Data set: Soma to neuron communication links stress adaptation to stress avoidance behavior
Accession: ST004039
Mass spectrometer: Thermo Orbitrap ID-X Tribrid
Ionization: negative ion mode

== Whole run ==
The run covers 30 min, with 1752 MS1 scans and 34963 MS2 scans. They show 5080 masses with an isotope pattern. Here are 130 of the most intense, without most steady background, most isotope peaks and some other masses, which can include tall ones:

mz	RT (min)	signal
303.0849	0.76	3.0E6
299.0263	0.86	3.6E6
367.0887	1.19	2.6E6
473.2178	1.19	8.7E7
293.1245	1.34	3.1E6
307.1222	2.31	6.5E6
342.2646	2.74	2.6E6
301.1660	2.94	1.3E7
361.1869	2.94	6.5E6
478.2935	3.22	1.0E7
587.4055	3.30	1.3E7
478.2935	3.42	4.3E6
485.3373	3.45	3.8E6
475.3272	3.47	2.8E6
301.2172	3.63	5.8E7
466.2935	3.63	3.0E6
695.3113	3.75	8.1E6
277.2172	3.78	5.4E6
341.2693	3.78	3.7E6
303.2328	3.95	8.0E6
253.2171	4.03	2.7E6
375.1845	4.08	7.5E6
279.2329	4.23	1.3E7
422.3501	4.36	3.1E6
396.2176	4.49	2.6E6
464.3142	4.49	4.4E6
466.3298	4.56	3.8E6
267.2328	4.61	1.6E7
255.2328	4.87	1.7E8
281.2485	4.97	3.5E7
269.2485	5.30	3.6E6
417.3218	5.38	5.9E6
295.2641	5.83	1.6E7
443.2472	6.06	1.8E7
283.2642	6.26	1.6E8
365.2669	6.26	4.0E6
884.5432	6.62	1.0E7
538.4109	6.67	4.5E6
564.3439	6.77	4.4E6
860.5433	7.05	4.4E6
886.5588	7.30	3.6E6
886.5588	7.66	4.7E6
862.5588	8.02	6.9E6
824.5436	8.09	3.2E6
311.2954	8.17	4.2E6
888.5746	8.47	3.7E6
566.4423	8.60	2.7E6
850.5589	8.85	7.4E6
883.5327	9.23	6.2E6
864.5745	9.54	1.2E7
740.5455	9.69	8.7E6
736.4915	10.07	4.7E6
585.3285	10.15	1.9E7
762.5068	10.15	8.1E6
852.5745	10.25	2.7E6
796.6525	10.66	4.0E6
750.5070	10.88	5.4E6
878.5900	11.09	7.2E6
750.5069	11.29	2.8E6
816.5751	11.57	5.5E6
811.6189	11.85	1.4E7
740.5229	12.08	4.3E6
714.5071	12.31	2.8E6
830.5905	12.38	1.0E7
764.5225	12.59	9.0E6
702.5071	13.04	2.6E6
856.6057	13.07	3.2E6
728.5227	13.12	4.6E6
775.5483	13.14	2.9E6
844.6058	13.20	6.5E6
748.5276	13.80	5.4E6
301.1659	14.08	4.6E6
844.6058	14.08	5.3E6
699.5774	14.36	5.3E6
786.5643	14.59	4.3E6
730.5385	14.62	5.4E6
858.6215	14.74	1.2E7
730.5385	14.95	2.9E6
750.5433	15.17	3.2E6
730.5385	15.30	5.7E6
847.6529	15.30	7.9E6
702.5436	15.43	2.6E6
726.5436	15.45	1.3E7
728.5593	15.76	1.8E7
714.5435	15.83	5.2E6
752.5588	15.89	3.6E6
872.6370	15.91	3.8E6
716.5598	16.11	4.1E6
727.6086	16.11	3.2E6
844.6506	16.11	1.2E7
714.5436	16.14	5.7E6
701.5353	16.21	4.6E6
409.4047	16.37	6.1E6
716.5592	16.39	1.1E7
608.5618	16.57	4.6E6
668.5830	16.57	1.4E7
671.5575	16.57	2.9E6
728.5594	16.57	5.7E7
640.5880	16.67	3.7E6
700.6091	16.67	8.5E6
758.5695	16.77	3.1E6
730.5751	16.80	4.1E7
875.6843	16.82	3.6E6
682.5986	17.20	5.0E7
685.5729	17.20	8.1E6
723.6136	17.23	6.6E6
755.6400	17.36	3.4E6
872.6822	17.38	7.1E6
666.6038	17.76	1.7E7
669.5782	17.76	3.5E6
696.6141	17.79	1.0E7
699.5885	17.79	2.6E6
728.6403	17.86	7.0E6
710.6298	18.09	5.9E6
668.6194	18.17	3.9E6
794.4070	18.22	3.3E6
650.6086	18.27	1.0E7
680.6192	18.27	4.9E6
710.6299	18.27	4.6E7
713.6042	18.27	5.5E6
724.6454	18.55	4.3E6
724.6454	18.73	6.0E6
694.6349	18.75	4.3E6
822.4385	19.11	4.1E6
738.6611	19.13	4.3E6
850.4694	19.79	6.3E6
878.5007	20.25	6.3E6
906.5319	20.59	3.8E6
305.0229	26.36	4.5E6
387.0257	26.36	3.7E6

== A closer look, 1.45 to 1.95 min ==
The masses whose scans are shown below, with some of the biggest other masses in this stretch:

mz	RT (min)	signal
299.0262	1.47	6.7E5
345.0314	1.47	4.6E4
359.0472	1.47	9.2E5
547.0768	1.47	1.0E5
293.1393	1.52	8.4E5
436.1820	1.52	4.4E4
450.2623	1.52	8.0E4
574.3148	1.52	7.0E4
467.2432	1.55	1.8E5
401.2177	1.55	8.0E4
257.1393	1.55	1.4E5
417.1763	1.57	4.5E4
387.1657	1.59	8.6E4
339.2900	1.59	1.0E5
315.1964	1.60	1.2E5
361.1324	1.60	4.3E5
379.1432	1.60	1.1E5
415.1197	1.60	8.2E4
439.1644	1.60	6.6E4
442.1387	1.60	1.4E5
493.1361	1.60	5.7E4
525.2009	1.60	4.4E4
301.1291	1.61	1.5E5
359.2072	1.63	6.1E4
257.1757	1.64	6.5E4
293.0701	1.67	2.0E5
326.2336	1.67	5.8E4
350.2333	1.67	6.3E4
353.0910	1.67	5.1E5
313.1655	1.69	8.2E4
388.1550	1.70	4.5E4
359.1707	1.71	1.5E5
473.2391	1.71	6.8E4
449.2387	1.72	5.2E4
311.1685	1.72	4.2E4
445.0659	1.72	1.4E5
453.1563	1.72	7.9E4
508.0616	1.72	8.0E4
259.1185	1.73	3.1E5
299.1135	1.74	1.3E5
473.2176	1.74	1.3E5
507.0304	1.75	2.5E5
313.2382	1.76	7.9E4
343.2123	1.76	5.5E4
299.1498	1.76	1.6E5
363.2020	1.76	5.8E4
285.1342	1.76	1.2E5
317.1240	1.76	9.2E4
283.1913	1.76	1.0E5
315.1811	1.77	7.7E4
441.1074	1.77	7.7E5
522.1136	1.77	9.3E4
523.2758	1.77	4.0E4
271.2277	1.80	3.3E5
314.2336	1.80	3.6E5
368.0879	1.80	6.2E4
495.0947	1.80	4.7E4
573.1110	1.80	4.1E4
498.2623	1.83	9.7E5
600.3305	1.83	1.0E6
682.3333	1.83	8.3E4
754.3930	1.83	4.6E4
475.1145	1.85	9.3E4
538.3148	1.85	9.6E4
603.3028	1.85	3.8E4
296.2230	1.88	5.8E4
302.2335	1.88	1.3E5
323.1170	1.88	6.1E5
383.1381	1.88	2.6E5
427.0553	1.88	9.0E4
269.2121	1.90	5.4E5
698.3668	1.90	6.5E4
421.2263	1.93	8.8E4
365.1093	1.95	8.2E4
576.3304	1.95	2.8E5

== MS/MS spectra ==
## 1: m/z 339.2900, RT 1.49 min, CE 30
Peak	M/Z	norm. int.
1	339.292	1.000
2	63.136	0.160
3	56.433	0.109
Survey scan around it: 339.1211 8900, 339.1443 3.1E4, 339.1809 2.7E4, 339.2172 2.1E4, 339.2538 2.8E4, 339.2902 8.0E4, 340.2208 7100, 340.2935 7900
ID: Ion formula probably C21H39O3-. A better scan would help confirm this. The spectrum may be mixed.

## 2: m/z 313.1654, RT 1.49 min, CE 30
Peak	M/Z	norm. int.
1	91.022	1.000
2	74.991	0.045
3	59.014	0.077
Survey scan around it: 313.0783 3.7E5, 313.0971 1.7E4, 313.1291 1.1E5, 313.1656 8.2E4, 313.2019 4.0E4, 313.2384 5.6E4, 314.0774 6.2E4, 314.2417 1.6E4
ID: Ion formula probably C16H25O6-. A better scan would help confirm this. Much of the strong signal is not assigned to this ion. The spectrum may be mixed.

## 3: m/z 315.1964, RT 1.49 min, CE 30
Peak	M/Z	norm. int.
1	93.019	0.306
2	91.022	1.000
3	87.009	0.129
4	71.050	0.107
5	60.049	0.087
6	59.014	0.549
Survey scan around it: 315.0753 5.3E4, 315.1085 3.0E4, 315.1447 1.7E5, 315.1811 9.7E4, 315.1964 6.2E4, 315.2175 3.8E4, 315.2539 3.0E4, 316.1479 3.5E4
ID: Ion formula C20H27O3-; adduct and structure open. A better scan would help confirm this. Much of the strong signal is not assigned to this ion. The spectrum may be mixed.

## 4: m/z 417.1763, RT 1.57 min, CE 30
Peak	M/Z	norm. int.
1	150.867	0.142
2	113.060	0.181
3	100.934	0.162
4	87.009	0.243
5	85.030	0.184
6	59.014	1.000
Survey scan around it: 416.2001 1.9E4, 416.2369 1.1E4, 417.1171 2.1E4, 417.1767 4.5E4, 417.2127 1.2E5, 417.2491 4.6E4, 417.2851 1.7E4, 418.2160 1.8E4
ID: Ion formula C19H29O10-; adduct and structure open.
Assigned peaks:
59.014 C2H3O2-
85.030 C4H5O2-
87.009 C3H3O3-
113.060 C6H9O2-

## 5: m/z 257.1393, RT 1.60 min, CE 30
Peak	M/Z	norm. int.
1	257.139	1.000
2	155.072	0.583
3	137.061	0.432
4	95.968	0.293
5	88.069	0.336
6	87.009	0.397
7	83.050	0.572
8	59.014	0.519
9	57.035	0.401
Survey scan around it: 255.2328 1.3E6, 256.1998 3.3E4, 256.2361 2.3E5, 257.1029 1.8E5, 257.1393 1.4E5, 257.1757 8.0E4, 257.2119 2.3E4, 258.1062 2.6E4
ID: Ion formula C13H21O5-; adduct and structure open.
Assigned peaks:
57.035 C3H5O-
59.014 C2H3O2-
83.050 C5H7O-
87.009 C3H3O3-
137.061 C8H9O2-
155.072 C8H11O3-
257.139 precursor

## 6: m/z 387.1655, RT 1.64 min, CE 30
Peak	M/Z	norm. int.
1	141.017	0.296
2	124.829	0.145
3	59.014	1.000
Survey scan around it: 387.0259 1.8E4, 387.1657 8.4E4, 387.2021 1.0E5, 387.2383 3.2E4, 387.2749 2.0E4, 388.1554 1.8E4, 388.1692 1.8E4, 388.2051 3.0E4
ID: Ion formula C18H27O9-; adduct and structure open.
Assigned peaks:
59.014 C2H3O2-

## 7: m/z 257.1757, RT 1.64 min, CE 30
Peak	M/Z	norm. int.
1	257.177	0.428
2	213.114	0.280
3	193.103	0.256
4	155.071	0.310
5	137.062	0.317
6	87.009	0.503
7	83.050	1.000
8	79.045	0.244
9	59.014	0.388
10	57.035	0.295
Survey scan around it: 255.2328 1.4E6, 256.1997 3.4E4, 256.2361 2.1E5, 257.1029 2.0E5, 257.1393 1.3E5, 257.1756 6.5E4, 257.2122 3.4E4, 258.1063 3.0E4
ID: Ion formula C14H25O4-; adduct and structure open.
Assigned peaks:
57.035 C3H5O-
59.014 C2H3O2-
83.050 C5H7O-
87.009 C3H3O3-
155.071 C8H11O3-
213.114 C11H17O4- (C3H8 lost)
257.177 precursor

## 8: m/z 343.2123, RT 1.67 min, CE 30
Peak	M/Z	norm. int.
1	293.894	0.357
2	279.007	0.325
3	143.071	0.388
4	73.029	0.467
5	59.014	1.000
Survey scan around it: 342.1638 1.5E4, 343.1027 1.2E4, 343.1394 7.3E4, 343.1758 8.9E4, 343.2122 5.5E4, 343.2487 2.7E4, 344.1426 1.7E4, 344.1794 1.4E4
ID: Ion formula C18H31O6-; adduct and structure open.
Assigned peaks:
59.014 C2H3O2-
73.029 C3H5O2-
143.071 C7H11O3-

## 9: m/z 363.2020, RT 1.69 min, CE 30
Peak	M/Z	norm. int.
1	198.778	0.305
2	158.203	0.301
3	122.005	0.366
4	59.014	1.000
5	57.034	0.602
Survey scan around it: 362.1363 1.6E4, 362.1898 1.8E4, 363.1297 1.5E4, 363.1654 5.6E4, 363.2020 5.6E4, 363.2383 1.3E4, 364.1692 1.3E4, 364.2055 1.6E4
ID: Ion formula probably C17H31O8-. The spectrum may be mixed.
Assigned peaks:
57.034 C3H5O-
59.014 C2H3O2-

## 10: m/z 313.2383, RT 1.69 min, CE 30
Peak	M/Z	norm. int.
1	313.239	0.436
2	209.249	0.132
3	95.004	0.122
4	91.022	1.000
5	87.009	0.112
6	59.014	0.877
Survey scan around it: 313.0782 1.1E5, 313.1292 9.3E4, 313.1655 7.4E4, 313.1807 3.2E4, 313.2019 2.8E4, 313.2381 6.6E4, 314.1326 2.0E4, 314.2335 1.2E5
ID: Ion formula C18H33O4-; adduct and structure open. A better scan would help confirm this. The spectrum may be mixed.

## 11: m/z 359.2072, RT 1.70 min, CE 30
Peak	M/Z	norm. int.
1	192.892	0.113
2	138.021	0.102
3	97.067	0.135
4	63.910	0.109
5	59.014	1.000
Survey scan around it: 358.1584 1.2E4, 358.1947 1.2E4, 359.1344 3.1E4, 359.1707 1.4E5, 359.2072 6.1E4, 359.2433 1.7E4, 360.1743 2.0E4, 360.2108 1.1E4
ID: Ion formula C18H31O7-; adduct and structure open.
Assigned peaks:
59.014 C2H3O2-

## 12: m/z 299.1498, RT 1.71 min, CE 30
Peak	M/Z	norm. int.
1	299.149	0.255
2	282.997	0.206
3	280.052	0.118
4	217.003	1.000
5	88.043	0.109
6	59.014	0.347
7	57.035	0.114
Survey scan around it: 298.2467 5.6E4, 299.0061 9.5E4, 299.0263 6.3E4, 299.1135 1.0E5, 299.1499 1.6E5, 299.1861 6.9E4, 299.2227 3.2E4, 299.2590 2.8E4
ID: Ion formula probably C15H23O6-. Another ion of the same compound would help confirm this. The spectrum may be mixed.

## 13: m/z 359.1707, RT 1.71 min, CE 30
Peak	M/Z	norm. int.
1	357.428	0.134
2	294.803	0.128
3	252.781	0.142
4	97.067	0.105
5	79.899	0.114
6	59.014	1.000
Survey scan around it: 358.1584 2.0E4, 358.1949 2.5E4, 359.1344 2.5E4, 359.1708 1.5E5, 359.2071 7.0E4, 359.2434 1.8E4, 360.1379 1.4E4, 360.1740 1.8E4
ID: Ion formula probably C17H27O8-.
Assigned peaks:
59.014 C2H3O2-

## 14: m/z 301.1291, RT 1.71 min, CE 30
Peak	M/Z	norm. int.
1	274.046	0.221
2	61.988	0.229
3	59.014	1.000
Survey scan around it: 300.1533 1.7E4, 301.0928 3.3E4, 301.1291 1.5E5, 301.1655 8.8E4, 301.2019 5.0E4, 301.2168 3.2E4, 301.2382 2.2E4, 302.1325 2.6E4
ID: Ion formula probably C14H21O7-. A better scan would help confirm this. The spectrum may be mixed.
Assigned peaks:
59.014 C2H3O2-

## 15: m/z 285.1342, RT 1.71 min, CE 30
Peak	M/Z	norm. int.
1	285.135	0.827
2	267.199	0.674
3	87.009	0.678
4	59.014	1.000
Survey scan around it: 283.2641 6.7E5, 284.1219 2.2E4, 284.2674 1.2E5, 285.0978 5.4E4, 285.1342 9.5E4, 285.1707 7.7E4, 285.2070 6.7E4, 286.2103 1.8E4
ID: Ion formula probably C14H21O6-. The spectrum may be mixed.
Assigned peaks:
59.014 C2H3O2-
87.009 C3H3O3-
285.135 precursor

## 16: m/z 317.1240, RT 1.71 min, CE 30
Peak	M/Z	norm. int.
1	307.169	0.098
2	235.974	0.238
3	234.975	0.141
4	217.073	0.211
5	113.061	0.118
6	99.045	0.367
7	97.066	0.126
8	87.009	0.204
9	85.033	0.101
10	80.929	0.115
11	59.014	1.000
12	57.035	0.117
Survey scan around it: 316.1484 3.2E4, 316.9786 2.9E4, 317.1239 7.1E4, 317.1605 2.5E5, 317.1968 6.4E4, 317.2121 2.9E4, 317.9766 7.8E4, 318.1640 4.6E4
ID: Ion formula C14H21O8-; adduct and structure open. A better scan would help confirm this. The spectrum may be mixed.
Assigned peaks:
57.035 C3H5O-
59.014 C2H3O2-
87.009 C3H3O3-
97.066 C6H9O-
99.045 C5H7O2-
113.061 C6H9O2-
217.073 C9H13O6-

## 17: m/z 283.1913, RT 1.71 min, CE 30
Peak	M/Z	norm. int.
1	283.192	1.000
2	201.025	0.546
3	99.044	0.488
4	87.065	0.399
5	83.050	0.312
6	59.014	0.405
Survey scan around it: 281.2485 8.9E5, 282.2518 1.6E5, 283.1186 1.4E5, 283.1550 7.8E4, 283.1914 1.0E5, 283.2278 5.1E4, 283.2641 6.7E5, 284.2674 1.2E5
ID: Ion formula probably C16H27O4-. The spectrum may be mixed.
Assigned peaks:
59.014 C2H3O2-
83.050 C5H7O-
99.044 C5H7O2-
283.192 precursor

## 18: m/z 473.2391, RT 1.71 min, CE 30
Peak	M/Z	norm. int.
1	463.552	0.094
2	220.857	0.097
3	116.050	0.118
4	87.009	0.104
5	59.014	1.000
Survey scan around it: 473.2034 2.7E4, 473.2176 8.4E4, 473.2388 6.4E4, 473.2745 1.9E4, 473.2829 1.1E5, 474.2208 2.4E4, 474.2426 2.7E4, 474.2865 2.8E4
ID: Ion formula probably C23H37O10-. Another ion of the same compound would help confirm this. The spectrum may be mixed.
Assigned peaks:
59.014 C2H3O2-
87.009 C3H3O3-

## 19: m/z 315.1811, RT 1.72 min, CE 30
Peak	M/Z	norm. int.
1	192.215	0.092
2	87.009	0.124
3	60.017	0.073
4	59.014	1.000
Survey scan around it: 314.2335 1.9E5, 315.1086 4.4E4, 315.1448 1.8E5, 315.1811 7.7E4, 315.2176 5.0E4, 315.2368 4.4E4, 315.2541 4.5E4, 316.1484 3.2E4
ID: Ion formula probably C16H27O6-. The spectrum may be mixed.
Assigned peaks:
59.014 C2H3O2-
87.009 C3H3O3-

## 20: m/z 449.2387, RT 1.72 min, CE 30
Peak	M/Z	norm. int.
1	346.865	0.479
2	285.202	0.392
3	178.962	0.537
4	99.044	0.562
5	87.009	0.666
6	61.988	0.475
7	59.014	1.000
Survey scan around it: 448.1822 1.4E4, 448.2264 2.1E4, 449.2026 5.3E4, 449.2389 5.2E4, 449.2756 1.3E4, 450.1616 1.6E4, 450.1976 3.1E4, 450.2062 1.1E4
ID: Ion formula C21H37O10-; adduct and structure open. Another ion of the same compound would help confirm this.
Assigned peaks:
59.014 C2H3O2-
87.009 C3H3O3-
99.044 C5H7O2-

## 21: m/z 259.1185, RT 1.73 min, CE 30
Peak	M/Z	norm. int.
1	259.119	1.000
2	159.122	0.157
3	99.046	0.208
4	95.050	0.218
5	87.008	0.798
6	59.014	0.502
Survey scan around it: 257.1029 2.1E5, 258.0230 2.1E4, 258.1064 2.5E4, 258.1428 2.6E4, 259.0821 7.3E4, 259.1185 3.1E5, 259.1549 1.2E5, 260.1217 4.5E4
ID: Likely formula C12H20O6 ([M-H]-, ion C12H19O6-).
Assigned peaks:
59.014 C2H3O2-
87.008 C3H3O3-
95.050 C6H7O-
99.046 C5H7O2-
259.119 precursor
Possible structures for C12H20O6 [M-H]- (probability):
8-[(2S,4S)-2,4-dihydroxy-3-oxooxolan-2-yl]octanoic acid, O=C(O)CCCCCCCC1(O)OCC(O)C1=O (18%)
2-heptan-3-yl-1,3-dioxolane-4,5-dicarboxylic acid, CCCCC(CC)C1OC(C(=O)O)C(C(=O)O)O1 (3%)
not listed (79%)

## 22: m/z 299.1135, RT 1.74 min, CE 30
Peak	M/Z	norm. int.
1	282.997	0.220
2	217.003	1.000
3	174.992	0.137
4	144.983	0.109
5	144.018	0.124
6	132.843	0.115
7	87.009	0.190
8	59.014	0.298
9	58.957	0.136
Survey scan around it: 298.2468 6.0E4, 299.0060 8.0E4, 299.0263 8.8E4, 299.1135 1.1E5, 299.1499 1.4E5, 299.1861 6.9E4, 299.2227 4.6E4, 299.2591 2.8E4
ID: Ion formula C14H19O7-; adduct and structure open. Another ion of the same compound would help confirm this. The spectrum may be mixed.

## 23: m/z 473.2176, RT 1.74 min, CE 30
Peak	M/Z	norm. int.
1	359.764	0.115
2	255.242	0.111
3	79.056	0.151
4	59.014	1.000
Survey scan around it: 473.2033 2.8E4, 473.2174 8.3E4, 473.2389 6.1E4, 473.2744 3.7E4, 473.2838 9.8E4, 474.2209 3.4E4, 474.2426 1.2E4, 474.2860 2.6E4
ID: Ion formula probably C26H33O8-. The spectrum may be mixed.
Assigned peaks:
59.014 C2H3O2-

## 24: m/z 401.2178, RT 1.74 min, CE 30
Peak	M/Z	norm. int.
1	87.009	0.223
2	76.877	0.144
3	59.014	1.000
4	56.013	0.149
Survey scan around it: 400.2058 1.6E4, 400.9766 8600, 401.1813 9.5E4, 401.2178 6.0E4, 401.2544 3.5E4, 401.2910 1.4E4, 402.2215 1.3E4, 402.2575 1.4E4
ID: Ion formula C20H33O8-; adduct and structure open.
Assigned peaks:
59.014 C2H3O2-
87.009 C3H3O3-

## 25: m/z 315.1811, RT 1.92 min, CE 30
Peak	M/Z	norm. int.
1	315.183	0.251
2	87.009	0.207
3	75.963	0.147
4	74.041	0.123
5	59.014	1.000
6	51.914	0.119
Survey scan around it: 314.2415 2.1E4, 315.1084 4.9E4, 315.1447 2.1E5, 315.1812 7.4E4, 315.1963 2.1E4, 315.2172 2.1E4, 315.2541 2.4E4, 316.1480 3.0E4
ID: Ion formula probably C16H27O6-. The spectrum may be mixed.
Assigned peaks:
59.014 C2H3O2-
87.009 C3H3O3-
315.183 precursor

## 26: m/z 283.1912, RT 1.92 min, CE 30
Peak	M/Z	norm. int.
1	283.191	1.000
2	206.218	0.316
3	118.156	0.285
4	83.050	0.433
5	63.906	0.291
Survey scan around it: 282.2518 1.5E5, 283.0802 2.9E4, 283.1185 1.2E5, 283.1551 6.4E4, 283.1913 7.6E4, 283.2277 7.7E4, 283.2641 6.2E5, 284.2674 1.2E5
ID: Ion formula probably C16H27O4-. The spectrum may be mixed.

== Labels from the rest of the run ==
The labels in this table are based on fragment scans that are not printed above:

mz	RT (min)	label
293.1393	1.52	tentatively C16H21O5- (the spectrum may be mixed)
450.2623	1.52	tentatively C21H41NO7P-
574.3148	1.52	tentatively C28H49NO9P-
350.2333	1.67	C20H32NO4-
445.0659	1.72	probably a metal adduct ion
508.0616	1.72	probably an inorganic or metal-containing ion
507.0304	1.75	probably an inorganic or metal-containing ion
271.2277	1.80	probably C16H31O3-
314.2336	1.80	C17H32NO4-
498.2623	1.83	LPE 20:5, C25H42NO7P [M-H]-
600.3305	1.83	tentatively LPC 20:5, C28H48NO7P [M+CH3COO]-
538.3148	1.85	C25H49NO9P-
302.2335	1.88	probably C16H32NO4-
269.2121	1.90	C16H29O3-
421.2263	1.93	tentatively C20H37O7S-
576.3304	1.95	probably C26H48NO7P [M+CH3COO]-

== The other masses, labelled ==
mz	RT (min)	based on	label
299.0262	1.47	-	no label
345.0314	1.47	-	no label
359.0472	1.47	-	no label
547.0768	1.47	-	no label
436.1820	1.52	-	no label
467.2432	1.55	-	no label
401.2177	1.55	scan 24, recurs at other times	C20H33O8- (perhaps background, or a peak's tail)
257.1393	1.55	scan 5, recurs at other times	C13H21O5- (perhaps background, or a peak's tail)
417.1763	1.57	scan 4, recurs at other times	C19H29O10- (perhaps background, or a peak's tail)
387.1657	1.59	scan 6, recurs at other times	C18H27O9- (perhaps background, or a peak's tail)
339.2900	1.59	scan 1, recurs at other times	tentatively C21H39O3- (the spectrum may be mixed) (perhaps background, or a peak's tail)
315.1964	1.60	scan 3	probably C20H27O3- (the spectrum may be mixed)
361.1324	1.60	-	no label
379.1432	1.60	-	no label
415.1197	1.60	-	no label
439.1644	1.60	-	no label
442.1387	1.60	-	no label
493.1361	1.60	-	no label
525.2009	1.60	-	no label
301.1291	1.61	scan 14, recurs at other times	tentatively C14H21O7- (the spectrum may be mixed) (perhaps background, or a peak's tail)
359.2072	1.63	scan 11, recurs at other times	C18H31O7- (perhaps background, or a peak's tail)
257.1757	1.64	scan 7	C14H25O4-
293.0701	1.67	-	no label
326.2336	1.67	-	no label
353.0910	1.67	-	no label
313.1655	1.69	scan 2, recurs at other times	tentatively C16H25O6- (the spectrum may be mixed) (perhaps background, or a peak's tail)
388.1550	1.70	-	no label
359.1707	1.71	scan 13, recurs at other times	tentatively C17H27O8- (perhaps background, or a peak's tail)
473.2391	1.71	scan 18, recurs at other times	tentatively C23H37O10- (the spectrum may be mixed) (perhaps background, or a peak's tail)
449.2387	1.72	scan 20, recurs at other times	probably C21H37O10- (perhaps background, or a peak's tail)
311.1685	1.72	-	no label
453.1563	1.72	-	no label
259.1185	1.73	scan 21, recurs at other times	probably C12H20O6 [M-H]- (perhaps background, or a peak's tail)
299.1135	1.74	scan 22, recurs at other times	probably C14H19O7- (the spectrum may be mixed) (perhaps background, or a peak's tail)
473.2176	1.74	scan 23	tentatively C26H33O8- (the spectrum may be mixed)
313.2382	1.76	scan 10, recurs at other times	probably C18H33O4- (the spectrum may be mixed) (perhaps background, or a peak's tail)
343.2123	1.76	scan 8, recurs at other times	C18H31O6- (perhaps background, or a peak's tail)
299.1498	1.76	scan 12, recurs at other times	tentatively C15H23O6- (the spectrum may be mixed) (perhaps background, or a peak's tail)
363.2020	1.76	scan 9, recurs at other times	tentatively C17H31O8- (the spectrum may be mixed) (perhaps background, or a peak's tail)
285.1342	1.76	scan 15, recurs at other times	tentatively C14H21O6- (the spectrum may be mixed) (perhaps background, or a peak's tail)
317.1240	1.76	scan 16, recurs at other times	probably C14H21O8- (the spectrum may be mixed) (perhaps background, or a peak's tail)
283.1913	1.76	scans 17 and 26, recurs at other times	tentatively C16H27O4- (the spectrum may be mixed) (perhaps background, or a peak's tail)
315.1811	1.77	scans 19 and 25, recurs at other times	tentatively C16H27O6- (the spectrum may be mixed) (perhaps background, or a peak's tail)
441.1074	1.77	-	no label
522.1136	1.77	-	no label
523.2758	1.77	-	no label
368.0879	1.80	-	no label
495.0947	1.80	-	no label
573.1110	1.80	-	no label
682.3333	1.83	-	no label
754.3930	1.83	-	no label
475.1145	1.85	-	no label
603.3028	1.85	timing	probably [M+NO3]- of the molecule that gives 600.3305 (tentatively LPC 20:5)
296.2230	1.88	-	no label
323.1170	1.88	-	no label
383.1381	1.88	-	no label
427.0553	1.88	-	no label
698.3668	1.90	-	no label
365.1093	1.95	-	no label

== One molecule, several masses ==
- At 1.83 min, 2 masses probably come from one molecule, tentatively LPC 20:5 (C28H48NO7P): 600.3305 [M+CH3COO]- and 603.3028 [M+NO3]-.